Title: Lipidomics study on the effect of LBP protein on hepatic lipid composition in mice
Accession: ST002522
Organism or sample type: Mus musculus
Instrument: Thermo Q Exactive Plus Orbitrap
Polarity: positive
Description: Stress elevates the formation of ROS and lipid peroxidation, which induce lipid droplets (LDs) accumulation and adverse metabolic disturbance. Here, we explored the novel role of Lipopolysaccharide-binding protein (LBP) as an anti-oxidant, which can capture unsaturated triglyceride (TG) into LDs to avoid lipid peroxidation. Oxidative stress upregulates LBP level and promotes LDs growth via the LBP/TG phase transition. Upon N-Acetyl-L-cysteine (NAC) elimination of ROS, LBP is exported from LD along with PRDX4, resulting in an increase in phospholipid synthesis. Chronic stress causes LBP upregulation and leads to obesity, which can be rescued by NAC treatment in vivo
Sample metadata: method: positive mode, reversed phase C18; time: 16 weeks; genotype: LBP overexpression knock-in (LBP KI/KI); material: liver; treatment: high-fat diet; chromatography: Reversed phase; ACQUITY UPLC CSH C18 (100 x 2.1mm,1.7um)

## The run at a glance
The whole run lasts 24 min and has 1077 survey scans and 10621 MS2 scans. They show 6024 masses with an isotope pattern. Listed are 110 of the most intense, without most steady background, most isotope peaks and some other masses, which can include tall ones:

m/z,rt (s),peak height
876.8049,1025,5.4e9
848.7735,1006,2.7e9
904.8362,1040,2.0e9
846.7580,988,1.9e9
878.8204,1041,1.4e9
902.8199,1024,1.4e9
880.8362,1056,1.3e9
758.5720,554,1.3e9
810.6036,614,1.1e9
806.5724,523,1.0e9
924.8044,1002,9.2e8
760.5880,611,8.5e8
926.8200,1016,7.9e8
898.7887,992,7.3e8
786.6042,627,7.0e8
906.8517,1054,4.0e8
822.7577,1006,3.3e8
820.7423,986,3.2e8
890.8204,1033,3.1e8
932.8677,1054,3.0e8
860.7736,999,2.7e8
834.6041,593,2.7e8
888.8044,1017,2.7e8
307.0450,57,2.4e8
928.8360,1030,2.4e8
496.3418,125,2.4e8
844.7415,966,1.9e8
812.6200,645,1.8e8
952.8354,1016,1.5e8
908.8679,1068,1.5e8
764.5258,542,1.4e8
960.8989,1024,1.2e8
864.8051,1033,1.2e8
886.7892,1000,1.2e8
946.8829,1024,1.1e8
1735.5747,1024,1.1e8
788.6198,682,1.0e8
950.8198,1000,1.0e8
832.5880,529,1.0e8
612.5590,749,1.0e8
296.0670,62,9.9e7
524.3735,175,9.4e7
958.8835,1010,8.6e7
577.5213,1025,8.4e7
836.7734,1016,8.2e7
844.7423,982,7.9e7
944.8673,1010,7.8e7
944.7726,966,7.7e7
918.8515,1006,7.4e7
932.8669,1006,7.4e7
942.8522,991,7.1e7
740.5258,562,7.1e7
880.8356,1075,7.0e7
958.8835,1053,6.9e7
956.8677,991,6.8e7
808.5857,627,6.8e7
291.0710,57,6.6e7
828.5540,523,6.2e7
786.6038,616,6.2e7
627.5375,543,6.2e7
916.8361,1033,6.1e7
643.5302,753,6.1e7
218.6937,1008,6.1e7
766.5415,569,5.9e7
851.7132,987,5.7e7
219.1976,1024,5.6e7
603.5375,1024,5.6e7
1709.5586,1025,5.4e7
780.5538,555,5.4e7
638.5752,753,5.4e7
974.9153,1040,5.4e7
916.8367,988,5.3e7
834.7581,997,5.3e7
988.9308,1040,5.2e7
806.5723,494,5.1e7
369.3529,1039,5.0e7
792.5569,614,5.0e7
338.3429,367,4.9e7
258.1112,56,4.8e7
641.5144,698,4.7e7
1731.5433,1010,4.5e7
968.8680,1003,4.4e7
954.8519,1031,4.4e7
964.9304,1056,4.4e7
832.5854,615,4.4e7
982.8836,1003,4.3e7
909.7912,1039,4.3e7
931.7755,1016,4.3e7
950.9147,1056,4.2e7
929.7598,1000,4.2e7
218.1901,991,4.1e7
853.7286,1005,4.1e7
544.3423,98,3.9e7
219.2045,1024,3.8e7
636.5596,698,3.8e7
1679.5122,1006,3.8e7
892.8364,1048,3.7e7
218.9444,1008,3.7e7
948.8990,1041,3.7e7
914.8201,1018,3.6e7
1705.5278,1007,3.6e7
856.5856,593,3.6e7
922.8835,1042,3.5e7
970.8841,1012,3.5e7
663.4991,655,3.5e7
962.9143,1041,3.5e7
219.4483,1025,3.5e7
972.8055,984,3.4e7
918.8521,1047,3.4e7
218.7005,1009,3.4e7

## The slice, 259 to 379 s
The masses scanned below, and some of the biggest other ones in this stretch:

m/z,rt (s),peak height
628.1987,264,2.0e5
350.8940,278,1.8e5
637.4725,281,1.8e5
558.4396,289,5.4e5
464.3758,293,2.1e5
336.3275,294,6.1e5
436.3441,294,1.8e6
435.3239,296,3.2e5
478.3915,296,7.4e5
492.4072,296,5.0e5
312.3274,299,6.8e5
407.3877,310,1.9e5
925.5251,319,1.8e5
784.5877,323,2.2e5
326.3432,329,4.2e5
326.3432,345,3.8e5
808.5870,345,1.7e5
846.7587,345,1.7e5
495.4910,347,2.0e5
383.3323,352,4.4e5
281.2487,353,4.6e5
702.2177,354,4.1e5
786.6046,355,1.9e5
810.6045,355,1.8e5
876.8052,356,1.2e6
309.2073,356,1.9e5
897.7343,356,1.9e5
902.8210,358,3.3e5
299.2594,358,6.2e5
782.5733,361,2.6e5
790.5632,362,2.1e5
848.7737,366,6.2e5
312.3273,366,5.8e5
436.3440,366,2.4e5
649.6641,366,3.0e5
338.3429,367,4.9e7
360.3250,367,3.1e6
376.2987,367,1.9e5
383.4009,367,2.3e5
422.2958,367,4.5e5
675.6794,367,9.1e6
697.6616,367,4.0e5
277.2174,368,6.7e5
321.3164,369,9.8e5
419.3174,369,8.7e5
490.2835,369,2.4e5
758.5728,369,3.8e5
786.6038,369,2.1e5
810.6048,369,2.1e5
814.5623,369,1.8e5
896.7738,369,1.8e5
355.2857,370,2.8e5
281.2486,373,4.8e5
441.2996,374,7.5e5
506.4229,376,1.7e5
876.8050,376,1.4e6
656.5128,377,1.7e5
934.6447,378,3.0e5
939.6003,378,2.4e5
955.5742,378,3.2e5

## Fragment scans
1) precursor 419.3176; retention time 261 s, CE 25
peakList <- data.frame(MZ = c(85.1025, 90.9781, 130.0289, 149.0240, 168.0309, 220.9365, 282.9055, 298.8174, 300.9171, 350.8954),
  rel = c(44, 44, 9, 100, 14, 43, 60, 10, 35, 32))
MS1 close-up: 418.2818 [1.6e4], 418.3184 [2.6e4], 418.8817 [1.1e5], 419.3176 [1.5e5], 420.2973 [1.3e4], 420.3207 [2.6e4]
Likely formula C26H42O4 ([M+H]+, ion C26H43O4+). Much of the strong signal is not assigned to this ion.

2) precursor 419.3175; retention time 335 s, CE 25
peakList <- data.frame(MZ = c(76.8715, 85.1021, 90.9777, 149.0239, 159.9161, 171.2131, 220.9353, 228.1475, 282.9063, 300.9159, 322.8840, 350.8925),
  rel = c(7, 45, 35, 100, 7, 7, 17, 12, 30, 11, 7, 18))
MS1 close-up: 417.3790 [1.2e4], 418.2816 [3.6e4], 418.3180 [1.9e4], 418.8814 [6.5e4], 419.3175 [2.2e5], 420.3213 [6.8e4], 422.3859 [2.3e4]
Ion formula probably C26H43O4+. This ion alone may not settle the call.
Annotated peaks: m/z 171.2131 C12H27+ | m/z 149.0239 C8H5O3+ | m/z 85.1021 C6H13+

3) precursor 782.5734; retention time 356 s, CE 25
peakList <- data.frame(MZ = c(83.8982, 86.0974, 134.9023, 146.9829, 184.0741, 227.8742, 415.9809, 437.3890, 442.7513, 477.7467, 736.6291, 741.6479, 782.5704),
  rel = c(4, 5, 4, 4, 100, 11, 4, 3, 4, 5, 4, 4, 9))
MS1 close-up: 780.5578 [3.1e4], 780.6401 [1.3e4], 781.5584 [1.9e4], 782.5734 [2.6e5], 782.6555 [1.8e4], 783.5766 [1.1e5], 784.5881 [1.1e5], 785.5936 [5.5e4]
The ion is C42H82NNaO8P+. This ion alone may not settle the call.
Annotated peaks: m/z 782.5704 C42H82NNaO8P+ precursor | m/z 86.0974 C5H12N+

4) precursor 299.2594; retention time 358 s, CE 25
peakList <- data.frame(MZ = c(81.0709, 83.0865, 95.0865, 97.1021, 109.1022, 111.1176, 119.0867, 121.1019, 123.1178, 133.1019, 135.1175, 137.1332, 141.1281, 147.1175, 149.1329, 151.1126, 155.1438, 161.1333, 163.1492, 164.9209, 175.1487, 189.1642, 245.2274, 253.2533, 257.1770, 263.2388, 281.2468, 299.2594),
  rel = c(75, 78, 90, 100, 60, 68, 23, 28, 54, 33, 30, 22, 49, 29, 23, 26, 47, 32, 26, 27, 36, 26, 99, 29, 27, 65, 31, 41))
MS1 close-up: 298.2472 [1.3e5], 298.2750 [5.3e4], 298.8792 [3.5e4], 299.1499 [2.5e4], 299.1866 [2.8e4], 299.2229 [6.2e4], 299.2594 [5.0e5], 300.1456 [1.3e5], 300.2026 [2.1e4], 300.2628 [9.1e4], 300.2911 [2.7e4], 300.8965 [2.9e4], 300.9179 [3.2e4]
The ion is C18H35O3+.
Annotated peaks: m/z 299.2594 C18H35O3+ precursor | m/z 263.2388 C18H31O+ loss of 2 H2O | m/z 245.2274 C18H29+ loss of 3 H2O | m/z 163.1492 C12H19+ | m/z 161.1333 C12H17+ | m/z 155.1438 C10H19O+ | m/z 151.1126 C10H15O+ | m/z 149.1329 C11H17+ | m/z 147.1175 C11H15+ | m/z 141.1281 C9H17O+ | m/z 137.1332 C10H17+ | m/z 135.1175 C10H15+ | m/z 133.1019 C10H13+ | m/z 123.1178 C9H15+ | m/z 119.0867 C9H11+ | m/z 111.1176 C8H15+ | m/z 109.1022 C8H13+ | m/z 97.1021 C7H13+ | m/z 95.0865 C7H11+ | m/z 83.0865 C6H11+ | m/z 81.0709 C6H9+

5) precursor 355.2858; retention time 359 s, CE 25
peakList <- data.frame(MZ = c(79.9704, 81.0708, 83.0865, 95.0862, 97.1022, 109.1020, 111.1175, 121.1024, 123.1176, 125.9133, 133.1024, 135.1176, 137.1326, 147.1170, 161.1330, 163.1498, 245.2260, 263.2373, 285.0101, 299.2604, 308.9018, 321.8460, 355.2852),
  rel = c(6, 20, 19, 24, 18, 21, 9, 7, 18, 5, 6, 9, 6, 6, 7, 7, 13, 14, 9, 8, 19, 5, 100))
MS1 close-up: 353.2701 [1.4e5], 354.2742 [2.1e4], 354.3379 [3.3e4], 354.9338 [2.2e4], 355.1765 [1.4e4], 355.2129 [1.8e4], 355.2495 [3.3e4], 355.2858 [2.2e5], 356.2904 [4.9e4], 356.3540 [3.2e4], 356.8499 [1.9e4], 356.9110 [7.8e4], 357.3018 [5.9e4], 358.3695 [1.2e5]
The ion is C21H39O4+.
Annotated peaks: m/z 355.2852 C21H39O4+ precursor | m/z 299.2604 C18H35O3+ loss of C3H4O | m/z 163.1498 C12H19+ | m/z 161.1330 C12H17+ | m/z 137.1326 C10H17+ | m/z 135.1176 C10H15+ | m/z 133.1024 C10H13+ | m/z 123.1176 C9H15+ | m/z 111.1175 C8H15+ | m/z 109.1020 C8H13+ | m/z 97.1022 C7H13+ | m/z 95.0862 C7H11+ | m/z 83.0865 C6H11+ | m/z 81.0708 C6H9+

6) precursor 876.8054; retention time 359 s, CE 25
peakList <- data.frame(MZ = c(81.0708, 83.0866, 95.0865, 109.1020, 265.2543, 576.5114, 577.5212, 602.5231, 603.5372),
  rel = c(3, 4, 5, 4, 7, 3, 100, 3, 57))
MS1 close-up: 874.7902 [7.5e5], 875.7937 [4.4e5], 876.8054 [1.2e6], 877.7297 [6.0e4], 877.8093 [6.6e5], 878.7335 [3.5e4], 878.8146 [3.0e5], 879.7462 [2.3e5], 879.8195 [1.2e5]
Lipid: TG 52:2 (C55H102O6, [M+NH4]+).
Annotated peaks: m/z 265.2543 C18H33O+ | m/z 95.0865 C7H11+

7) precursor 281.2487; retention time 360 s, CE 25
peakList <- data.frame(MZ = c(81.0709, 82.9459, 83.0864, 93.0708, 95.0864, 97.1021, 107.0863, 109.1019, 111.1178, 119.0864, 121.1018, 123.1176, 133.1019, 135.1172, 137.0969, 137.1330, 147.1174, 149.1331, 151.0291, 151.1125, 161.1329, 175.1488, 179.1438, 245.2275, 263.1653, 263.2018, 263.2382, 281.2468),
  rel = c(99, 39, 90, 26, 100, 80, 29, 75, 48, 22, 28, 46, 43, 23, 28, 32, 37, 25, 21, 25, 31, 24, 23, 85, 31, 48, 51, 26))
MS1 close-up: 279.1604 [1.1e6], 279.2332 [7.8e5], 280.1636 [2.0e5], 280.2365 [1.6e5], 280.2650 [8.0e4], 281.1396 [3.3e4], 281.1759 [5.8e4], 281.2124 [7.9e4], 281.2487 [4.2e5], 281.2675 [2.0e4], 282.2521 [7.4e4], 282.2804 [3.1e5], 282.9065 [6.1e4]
The ion is C18H33O2+. Likely class: Fatty Acyls.
Annotated peaks: m/z 281.2468 C18H33O2+ precursor | m/z 263.2382 C18H31O+ loss of H2O | m/z 245.2275 C18H29+ loss of 2 H2O | m/z 179.1438 C12H19O+ | m/z 151.1125 C10H15O+ | m/z 149.1331 C11H17+ | m/z 147.1174 C11H15+ | m/z 137.1330 C10H17+ | m/z 137.0969 C9H13O+ | m/z 135.1172 C10H15+ | m/z 133.1019 C10H13+ | m/z 123.1176 C9H15+ | m/z 119.0864 C9H11+ | m/z 111.1178 C8H15+ | m/z 109.1019 C8H13+ | m/z 107.0863 C8H11+ | m/z 97.1021 C7H13+ | m/z 95.0864 C7H11+ | m/z 93.0708 C7H9+ | m/z 83.0864 C6H11+ | m/z 81.0709 C6H9+

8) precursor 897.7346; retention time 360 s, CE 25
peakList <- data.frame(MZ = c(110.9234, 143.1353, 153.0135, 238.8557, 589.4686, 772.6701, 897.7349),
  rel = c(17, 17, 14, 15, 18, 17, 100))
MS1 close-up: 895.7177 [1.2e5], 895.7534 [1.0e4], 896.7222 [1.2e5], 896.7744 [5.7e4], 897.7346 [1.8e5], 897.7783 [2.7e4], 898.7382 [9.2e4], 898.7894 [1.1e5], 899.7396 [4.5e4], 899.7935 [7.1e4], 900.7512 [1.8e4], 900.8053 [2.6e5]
The ion is C55H102KO6+. This ion alone may not settle the call.

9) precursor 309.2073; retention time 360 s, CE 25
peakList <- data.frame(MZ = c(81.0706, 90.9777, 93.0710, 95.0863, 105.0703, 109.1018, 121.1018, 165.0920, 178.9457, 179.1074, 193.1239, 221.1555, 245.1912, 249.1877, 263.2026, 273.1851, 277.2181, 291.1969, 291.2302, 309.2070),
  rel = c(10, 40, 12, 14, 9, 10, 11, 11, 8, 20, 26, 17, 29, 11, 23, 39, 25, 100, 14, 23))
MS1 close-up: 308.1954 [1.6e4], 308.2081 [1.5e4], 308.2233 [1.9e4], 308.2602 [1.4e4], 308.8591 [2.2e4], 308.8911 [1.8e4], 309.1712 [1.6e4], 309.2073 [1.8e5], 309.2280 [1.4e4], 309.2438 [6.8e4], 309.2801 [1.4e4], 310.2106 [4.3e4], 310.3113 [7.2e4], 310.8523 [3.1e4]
The ion is C18H29O4+.
Annotated peaks: m/z 309.2070 C18H29O4+ precursor | m/z 291.1969 C18H27O3+ loss of H2O | m/z 263.2026 C17H27O2+ loss of CH2O2 | m/z 249.1877 C16H25O2+ loss of C2H4O2 | m/z 245.1912 C17H25O+ loss of CH2O2 + H2O | m/z 221.1555 C14H21O2+ loss of C4H8O2 | m/z 193.1239 C12H17O2+ | m/z 179.1074 C11H15O2+ | m/z 165.0920 C10H13O2+ | m/z 109.1018 C8H13+ | m/z 105.0703 C8H9+ | m/z 95.0863 C7H11+ | m/z 93.0710 C7H9+ | m/z 81.0706 C6H9+

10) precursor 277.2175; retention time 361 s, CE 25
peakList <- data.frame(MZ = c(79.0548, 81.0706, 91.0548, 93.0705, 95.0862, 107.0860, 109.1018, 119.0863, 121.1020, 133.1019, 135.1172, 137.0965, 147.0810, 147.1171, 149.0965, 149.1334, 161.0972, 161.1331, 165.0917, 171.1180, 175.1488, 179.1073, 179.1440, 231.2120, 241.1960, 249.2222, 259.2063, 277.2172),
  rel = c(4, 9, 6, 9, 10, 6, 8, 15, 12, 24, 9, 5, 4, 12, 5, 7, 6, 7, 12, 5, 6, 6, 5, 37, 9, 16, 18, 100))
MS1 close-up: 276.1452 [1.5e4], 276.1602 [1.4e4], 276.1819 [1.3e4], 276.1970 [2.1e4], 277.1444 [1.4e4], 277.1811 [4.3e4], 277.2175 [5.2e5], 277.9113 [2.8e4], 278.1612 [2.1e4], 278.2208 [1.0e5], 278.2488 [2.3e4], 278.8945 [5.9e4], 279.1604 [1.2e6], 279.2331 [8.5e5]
The ion is C18H29O2+.
Annotated peaks: m/z 277.2172 C18H29O2+ precursor | m/z 231.2120 C17H27+ loss of CH2O2 | m/z 179.1440 C12H19O+ loss of C6H10O | m/z 179.1073 C11H15O2+ loss of C7H14 | m/z 175.1488 C13H19+ | m/z 165.0917 C10H13O2+ | m/z 161.1331 C12H17+ | m/z 161.0972 C11H13O+ | m/z 149.1334 C11H17+ | m/z 149.0965 C10H13O+ | m/z 147.1171 C11H15+ | m/z 147.0810 C10H11O+ | m/z 137.0965 C9H13O+ | m/z 135.1172 C10H15+ | m/z 133.1019 C10H13+ | m/z 119.0863 C9H11+ | m/z 109.1018 C8H13+ | m/z 107.0860 C8H11+ | m/z 95.0862 C7H11+ | m/z 93.0705 C7H9+ | m/z 91.0548 C7H7+ | m/z 81.0706 C6H9+ | m/z 79.0548 C6H7+

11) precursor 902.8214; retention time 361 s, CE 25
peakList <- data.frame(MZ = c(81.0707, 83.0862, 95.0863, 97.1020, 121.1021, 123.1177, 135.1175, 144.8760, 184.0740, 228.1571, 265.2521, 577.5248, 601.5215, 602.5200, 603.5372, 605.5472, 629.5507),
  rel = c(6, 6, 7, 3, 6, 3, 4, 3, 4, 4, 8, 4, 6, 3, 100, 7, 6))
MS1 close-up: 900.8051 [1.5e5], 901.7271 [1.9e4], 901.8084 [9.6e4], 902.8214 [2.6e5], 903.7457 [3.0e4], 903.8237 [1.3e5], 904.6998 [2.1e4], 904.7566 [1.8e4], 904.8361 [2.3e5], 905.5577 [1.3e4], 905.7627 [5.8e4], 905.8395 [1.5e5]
Level 3: TG 54:3 | C57H104O6 | [M+NH4]+.
Annotated peaks: m/z 95.0863 C7H11+ | m/z 83.0862 C6H11+ | m/z 81.0707 C6H9+

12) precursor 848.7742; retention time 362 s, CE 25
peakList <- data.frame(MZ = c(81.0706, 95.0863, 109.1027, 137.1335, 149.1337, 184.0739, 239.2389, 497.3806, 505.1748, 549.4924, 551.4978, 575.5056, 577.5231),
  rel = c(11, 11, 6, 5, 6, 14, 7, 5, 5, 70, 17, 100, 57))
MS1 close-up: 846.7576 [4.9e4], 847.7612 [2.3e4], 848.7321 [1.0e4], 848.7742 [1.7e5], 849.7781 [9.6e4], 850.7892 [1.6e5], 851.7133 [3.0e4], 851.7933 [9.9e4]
[M+NH4]+ of TG 50:2, C53H98O6 (rule-based lipid annotation).
Annotated peaks: m/z 577.5231 C37H69O4+ | m/z 549.4924 C35H65O4+ | m/z 239.2389 C16H31O+ | m/z 149.1337 C11H17+ | m/z 137.1335 C10H17+ | m/z 109.1027 C8H13+ | m/z 95.0863 C7H11+ | m/z 81.0706 C6H9+

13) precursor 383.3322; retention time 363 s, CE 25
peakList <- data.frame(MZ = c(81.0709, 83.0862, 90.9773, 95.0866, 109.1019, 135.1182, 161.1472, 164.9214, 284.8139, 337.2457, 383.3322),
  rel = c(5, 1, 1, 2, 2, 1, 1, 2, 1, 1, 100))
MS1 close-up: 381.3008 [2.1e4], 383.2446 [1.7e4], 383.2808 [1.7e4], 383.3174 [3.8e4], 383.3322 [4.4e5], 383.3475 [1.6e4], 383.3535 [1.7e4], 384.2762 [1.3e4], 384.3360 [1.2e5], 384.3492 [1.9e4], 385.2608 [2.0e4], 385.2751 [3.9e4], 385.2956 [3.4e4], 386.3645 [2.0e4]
The ion is C27H43O+. Likely class: Steroids and steroid derivatives.
Annotated peaks: m/z 383.3322 C27H43O+ precursor | m/z 135.1182 C10H15+ | m/z 109.1019 C8H13+ | m/z 95.0866 C7H11+ | m/z 83.0862 C6H11+ | m/z 81.0709 C6H9+
Ranked candidates: 3,5-cholestadien-7-one, CC(C)CCCC(C)C1CCC2C3C(=O)C=C4C=CCCC4(C)C3CCC12C as [M+H]+, p=20% | CC(C)CCCC(C)C1CCC2C3=CC=C4CC(=O)CCC4(C)C3CCC21C as [M+H]+, p=12% | 7-Oxocholesterol, CC(C)CCCC(C)C1CCC2C3C(=O)C=C4CC(O)CCC4(C)C3CCC12C as [M+H-H2O]+, p=6% | CC(C)CCCC(C)C1CCC2C3C(C=O)=C4C=CCCC4(C)C3CCC12C as [M+H]+, p=5% | CC(C)CCCC(C)C1CCC2C3CC(=O)C4=CC=CCC4(C)C3CCC12C as [M+H]+, p=3% | something else, p=54%

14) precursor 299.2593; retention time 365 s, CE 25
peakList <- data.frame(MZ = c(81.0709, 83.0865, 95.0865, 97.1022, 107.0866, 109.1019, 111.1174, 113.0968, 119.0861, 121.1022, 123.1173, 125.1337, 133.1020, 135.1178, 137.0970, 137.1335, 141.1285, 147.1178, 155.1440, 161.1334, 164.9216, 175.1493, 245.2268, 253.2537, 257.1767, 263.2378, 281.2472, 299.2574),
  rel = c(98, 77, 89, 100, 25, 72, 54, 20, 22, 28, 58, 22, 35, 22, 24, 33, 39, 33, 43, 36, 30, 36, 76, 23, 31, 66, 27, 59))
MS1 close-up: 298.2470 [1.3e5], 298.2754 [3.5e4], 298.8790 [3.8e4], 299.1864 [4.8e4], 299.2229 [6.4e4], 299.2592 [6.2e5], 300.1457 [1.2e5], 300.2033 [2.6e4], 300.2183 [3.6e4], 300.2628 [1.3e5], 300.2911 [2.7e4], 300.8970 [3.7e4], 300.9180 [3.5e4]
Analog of FA 18:2; mass difference +18.0106, +H2O. That gives C18H35O3+. Most simply water added: a hydrated form, or a less dehydrated ion of the same compound, position undetermined. The scaffold is a hypothesis.
Annotated peaks: m/z 299.2574 C18H35O3+ precursor | m/z 161.1334 C12H17+ | m/z 155.1440 C10H19O+ | m/z 147.1178 C11H15+ | m/z 141.1285 C9H17O+ | m/z 137.1335 C10H17+ | m/z 137.0970 C9H13O+ | m/z 135.1178 C10H15+ | m/z 133.1020 C10H13+ | m/z 125.1337 C9H17+ | m/z 123.1173 C9H15+ | m/z 119.0861 C9H11+ | m/z 113.0968 C7H13O+ | m/z 111.1174 C8H15+ | m/z 109.1019 C8H13+ | m/z 107.0866 C8H11+ | m/z 97.1022 C7H13+ | m/z 95.0865 C7H11+ | m/z 83.0865 C6H11+ | m/z 81.0709 C6H9+

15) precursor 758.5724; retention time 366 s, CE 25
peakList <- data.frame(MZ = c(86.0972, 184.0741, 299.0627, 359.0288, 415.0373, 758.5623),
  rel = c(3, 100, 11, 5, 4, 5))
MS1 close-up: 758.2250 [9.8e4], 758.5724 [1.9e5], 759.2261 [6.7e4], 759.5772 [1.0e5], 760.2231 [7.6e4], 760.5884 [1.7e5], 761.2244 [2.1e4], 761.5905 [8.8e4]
Level 3: PC 34:2 | C42H80NO8P | [M+H]+.
Annotated peaks: m/z 184.0741 C5H15NO4P+

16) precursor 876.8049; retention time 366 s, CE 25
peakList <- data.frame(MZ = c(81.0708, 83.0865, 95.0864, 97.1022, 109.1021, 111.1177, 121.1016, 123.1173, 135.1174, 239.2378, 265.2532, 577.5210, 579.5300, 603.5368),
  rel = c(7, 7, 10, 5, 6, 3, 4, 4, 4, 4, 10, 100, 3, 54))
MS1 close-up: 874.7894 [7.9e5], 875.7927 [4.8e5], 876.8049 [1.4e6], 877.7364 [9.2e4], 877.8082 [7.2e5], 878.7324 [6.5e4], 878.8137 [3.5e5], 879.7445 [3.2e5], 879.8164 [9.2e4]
Lipid: TG 52:2 (C55H102O6, [M+NH4]+).
Annotated peaks: m/z 109.1021 C8H13+ | m/z 97.1022 C7H13+ | m/z 95.0864 C7H11+ | m/z 83.0865 C6H11+ | m/z 81.0708 C6H9+

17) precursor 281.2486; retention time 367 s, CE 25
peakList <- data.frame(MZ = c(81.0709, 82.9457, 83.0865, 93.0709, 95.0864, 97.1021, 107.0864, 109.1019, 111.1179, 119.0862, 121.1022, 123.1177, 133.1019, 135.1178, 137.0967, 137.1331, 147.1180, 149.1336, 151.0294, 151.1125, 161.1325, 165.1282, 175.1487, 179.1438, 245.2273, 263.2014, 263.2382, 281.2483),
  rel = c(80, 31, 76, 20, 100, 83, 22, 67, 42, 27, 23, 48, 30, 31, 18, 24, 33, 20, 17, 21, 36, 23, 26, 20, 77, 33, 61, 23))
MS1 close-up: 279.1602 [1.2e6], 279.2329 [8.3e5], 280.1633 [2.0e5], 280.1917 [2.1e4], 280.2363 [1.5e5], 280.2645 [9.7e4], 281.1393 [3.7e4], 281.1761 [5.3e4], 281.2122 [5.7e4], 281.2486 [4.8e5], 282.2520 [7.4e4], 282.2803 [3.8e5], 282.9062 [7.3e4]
The ion is C18H33O2+. Likely class: Fatty Acyls.
Annotated peaks: m/z 281.2483 C18H33O2+ precursor | m/z 263.2382 C18H31O+ loss of H2O | m/z 179.1438 C12H19O+ | m/z 165.1282 C11H17O+ | m/z 151.1125 C10H15O+ | m/z 149.1336 C11H17+ | m/z 147.1180 C11H15+ | m/z 137.1331 C10H17+ | m/z 137.0967 C9H13O+ | m/z 135.1178 C10H15+ | m/z 133.1019 C10H13+ | m/z 123.1177 C9H15+ | m/z 119.0862 C9H11+ | m/z 111.1179 C8H15+ | m/z 109.1019 C8H13+ | m/z 107.0864 C8H11+ | m/z 97.1021 C7H13+ | m/z 95.0864 C7H11+ | m/z 93.0709 C7H9+ | m/z 83.0865 C6H11+ | m/z 81.0709 C6H9+

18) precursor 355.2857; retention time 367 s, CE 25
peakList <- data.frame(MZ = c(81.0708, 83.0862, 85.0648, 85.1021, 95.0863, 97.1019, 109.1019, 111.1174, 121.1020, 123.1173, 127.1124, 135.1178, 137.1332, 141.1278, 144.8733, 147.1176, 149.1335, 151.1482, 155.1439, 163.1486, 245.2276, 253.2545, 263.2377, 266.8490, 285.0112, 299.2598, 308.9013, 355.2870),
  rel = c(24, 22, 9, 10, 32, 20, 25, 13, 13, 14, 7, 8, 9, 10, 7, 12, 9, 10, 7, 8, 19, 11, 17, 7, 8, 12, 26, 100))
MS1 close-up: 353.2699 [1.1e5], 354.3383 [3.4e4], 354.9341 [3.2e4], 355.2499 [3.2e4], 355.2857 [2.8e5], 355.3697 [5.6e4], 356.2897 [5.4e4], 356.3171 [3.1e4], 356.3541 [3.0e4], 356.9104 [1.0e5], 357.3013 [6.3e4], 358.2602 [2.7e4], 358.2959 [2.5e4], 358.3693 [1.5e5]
The ion is C21H39O4+.
Annotated peaks: m/z 355.2870 C21H39O4+ precursor | m/z 299.2598 C18H35O3+ loss of C3H4O | m/z 253.2545 C17H33O+ | m/z 245.2276 C18H29+ | m/z 163.1486 C12H19+ | m/z 155.1439 C10H19O+ | m/z 149.1335 C11H17+ | m/z 147.1176 C11H15+ | m/z 141.1278 C9H17O+ | m/z 137.1332 C10H17+ | m/z 135.1178 C10H15+ | m/z 127.1124 C8H15O+ | m/z 123.1173 C9H15+ | m/z 111.1174 C8H15+ | m/z 109.1019 C8H13+ | m/z 97.1019 C7H13+ | m/z 95.0863 C7H11+ | m/z 85.1021 C6H13+ | m/z 85.0648 C5H9O+ | m/z 83.0862 C6H11+ | m/z 81.0708 C6H9+

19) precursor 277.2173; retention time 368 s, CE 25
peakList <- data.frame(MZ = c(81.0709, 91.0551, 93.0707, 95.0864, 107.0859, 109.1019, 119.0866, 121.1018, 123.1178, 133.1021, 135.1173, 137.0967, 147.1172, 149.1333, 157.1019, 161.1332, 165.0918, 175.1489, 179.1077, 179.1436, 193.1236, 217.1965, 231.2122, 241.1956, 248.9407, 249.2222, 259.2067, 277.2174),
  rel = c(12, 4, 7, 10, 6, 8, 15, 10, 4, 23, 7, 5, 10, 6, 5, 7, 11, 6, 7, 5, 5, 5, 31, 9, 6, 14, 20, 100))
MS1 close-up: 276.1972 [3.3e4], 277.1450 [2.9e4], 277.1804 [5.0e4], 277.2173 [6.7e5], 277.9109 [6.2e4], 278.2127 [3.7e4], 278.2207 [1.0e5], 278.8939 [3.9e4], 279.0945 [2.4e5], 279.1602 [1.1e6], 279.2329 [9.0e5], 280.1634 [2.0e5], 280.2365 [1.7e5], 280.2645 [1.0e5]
The ion is C18H29O2+. May be an in-source fragment.
Annotated peaks: m/z 277.2174 C18H29O2+ precursor | m/z 231.2122 C17H27+ loss of CH2O2 | m/z 217.1965 C16H25+ loss of C2H4O2 | m/z 193.1236 C12H17O2+ loss of C6H12 | m/z 179.1436 C12H19O+ loss of C6H10O | m/z 179.1077 C11H15O2+ loss of C7H14 | m/z 175.1489 C13H19+ | m/z 165.0918 C10H13O2+ | m/z 161.1332 C12H17+ | m/z 149.1333 C11H17+ | m/z 147.1172 C11H15+ | m/z 137.0967 C9H13O+ | m/z 135.1173 C10H15+ | m/z 133.1021 C10H13+ | m/z 123.1178 C9H15+ | m/z 119.0866 C9H11+ | m/z 109.1019 C8H13+ | m/z 107.0859 C8H11+ | m/z 95.0864 C7H11+ | m/z 93.0707 C7H9+ | m/z 91.0551 C7H7+ | m/z 81.0709 C6H9+

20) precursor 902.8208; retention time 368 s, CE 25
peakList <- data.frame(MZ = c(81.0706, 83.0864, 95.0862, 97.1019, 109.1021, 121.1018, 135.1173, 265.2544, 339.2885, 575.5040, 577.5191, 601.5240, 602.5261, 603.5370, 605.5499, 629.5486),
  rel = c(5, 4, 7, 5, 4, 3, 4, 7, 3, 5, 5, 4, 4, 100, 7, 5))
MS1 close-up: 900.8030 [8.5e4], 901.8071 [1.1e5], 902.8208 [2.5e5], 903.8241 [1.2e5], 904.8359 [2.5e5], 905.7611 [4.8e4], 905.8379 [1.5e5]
Lipid: TG 54:3 (C57H104O6, [M+NH4]+).
Annotated peaks: m/z 601.5240 C39H69O4+ | m/z 265.2544 C18H33O+ | m/z 135.1173 C10H15+ | m/z 109.1021 C8H13+ | m/z 97.1019 C7H13+ | m/z 95.0862 C7H11+ | m/z 83.0864 C6H11+ | m/z 81.0706 C6H9+

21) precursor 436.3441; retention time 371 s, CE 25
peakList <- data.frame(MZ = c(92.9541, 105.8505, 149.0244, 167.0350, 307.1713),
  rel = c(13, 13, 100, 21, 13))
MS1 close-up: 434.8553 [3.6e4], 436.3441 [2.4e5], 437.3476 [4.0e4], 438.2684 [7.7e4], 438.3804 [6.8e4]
The ion is C26H46NO4+. Likely class: Benzene and substituted derivatives.
Annotated peaks: m/z 167.0350 C8H7O4+ | m/z 149.0244 C8H5O3+
Ranked candidates for C26H42O4 [M+NH4]+: Dinonyl phthalate, CCCCCCCCCOC(=O)c1ccccc1C(=O)OCCCCCCCCC, p=24% | 2-octadecoxycarbonylbenzoic acid, CCCCCCCCCCCCCCCCCCOC(=O)c1ccccc1C(=O)O, p=9% | Octyl decyl phthalate, CCCCCCCCCCOC(=O)c1ccccc1C(=O)OCCCCCCCC, p=6% | bis(2-ethylheptyl) benzene-1,2-dicarboxylate, CCCCCC(CC)COC(=O)c1ccccc1C(=O)OCC(CC)CCCCC, p=4% | 2-(11-methylheptadecoxycarbonyl)benzoic acid, CCCCCCC(C)CCCCCCCCCCOC(=O)c1ccccc1C(=O)O, p=4% | something else, p=53%

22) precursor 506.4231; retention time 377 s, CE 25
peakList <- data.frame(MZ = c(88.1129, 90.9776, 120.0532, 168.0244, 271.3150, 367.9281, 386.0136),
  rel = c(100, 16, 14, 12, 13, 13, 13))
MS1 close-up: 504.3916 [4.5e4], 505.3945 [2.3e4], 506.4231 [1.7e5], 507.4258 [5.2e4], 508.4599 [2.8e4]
Fragments with one fitting formula: 88.1129 C5H14N+. Ranked ion formulas (unconfirmed): C31H56NO4+, score 0.17.

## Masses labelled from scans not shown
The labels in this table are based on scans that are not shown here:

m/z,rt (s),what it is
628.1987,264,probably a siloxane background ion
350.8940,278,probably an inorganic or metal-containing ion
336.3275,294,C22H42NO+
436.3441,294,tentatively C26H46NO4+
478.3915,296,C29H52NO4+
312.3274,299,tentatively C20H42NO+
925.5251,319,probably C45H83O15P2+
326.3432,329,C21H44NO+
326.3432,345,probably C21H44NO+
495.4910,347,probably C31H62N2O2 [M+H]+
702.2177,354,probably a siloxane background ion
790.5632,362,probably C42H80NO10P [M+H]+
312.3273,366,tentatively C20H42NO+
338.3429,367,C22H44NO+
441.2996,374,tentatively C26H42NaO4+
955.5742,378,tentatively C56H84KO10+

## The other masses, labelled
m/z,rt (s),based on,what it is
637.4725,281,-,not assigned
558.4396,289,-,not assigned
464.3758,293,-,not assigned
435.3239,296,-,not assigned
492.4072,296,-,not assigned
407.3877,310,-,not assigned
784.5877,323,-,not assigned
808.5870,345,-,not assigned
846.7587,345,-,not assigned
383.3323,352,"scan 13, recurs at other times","C27H43O+ (perhaps background, or a peak's tail)"
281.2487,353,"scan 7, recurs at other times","C18H33O2+ (perhaps background, or a peak's tail)"
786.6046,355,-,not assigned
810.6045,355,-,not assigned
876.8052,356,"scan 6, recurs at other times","TG 52:2, C55H102O6 [M+NH4]+ (perhaps background, or a peak's tail)"
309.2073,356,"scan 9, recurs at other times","C18H29O4+ (perhaps background, or a peak's tail)"
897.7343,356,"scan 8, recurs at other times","probably C55H102KO6+ (perhaps background, or a peak's tail)"
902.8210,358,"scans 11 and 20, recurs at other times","TG 54:3, C57H104O6 [M+NH4]+ (perhaps background, or a peak's tail)"
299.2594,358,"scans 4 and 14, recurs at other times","C18H35O3+ (perhaps background, or a peak's tail)"
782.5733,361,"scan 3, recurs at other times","probably C42H82NNaO8P+ (perhaps background, or a peak's tail)"
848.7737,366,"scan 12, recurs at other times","TG 50:2, C53H98O6 [M+NH4]+ (perhaps background, or a peak's tail)"
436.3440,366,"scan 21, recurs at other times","C26H46NO4+ (perhaps background, or a peak's tail)"
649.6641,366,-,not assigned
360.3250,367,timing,probably [M+Na]+ of the molecule that gives 338.3429 (C22H43NO)
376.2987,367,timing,probably [M+K]+ of the molecule that gives 338.3429 (C22H43NO)
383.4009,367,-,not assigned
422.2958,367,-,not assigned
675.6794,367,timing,probably [2M+H]+ of the molecule that gives 338.3429 (C22H43NO)
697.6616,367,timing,probably [2M+Na]+ of the molecule that gives 338.3429 (C22H43NO)
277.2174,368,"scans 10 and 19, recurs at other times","C18H29O2+ (perhaps background, or a peak's tail)"
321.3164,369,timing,probably [M+H-NH3]+ of the molecule that gives 338.3429 (C22H43NO)
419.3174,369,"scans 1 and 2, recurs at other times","probably C26H42O4 [M+H]+ (the spectrum may be mixed) (perhaps background, or a peak's tail)"
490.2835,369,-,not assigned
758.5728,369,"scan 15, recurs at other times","PC 34:2, C42H80NO8P [M+H]+ (perhaps background, or a peak's tail)"
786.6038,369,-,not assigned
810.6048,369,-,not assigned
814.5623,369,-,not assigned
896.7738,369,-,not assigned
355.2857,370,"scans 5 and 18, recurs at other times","C21H39O4+ (perhaps background, or a peak's tail)"
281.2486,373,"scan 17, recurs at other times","C18H33O2+ (perhaps background, or a peak's tail)"
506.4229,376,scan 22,not assigned
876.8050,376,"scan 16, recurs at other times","TG 52:2, C55H102O6 [M+NH4]+ (perhaps background, or a peak's tail)"
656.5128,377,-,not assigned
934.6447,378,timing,probably [M+NH4]+ of the molecule that gives 955.5742 (tentatively C56H84O10)
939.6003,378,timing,probably [M+Na]+ of the molecule that gives 955.5742 (tentatively C56H84O10)

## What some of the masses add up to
- At 367 s, 6 masses probably come from one molecule, C22H43NO: 338.3429 [M+H]+, 360.3250 [M+Na]+, 376.2987 [M+K]+, 675.6794 [2M+H]+, 697.6616 [2M+Na]+ and 321.3164 [M+H-NH3]+.
- At 378 s, 3 masses probably come from one molecule, C56H84O10: 955.5742 [M+K]+, 939.6003 [M+Na]+ and 934.6447 [M+NH4]+.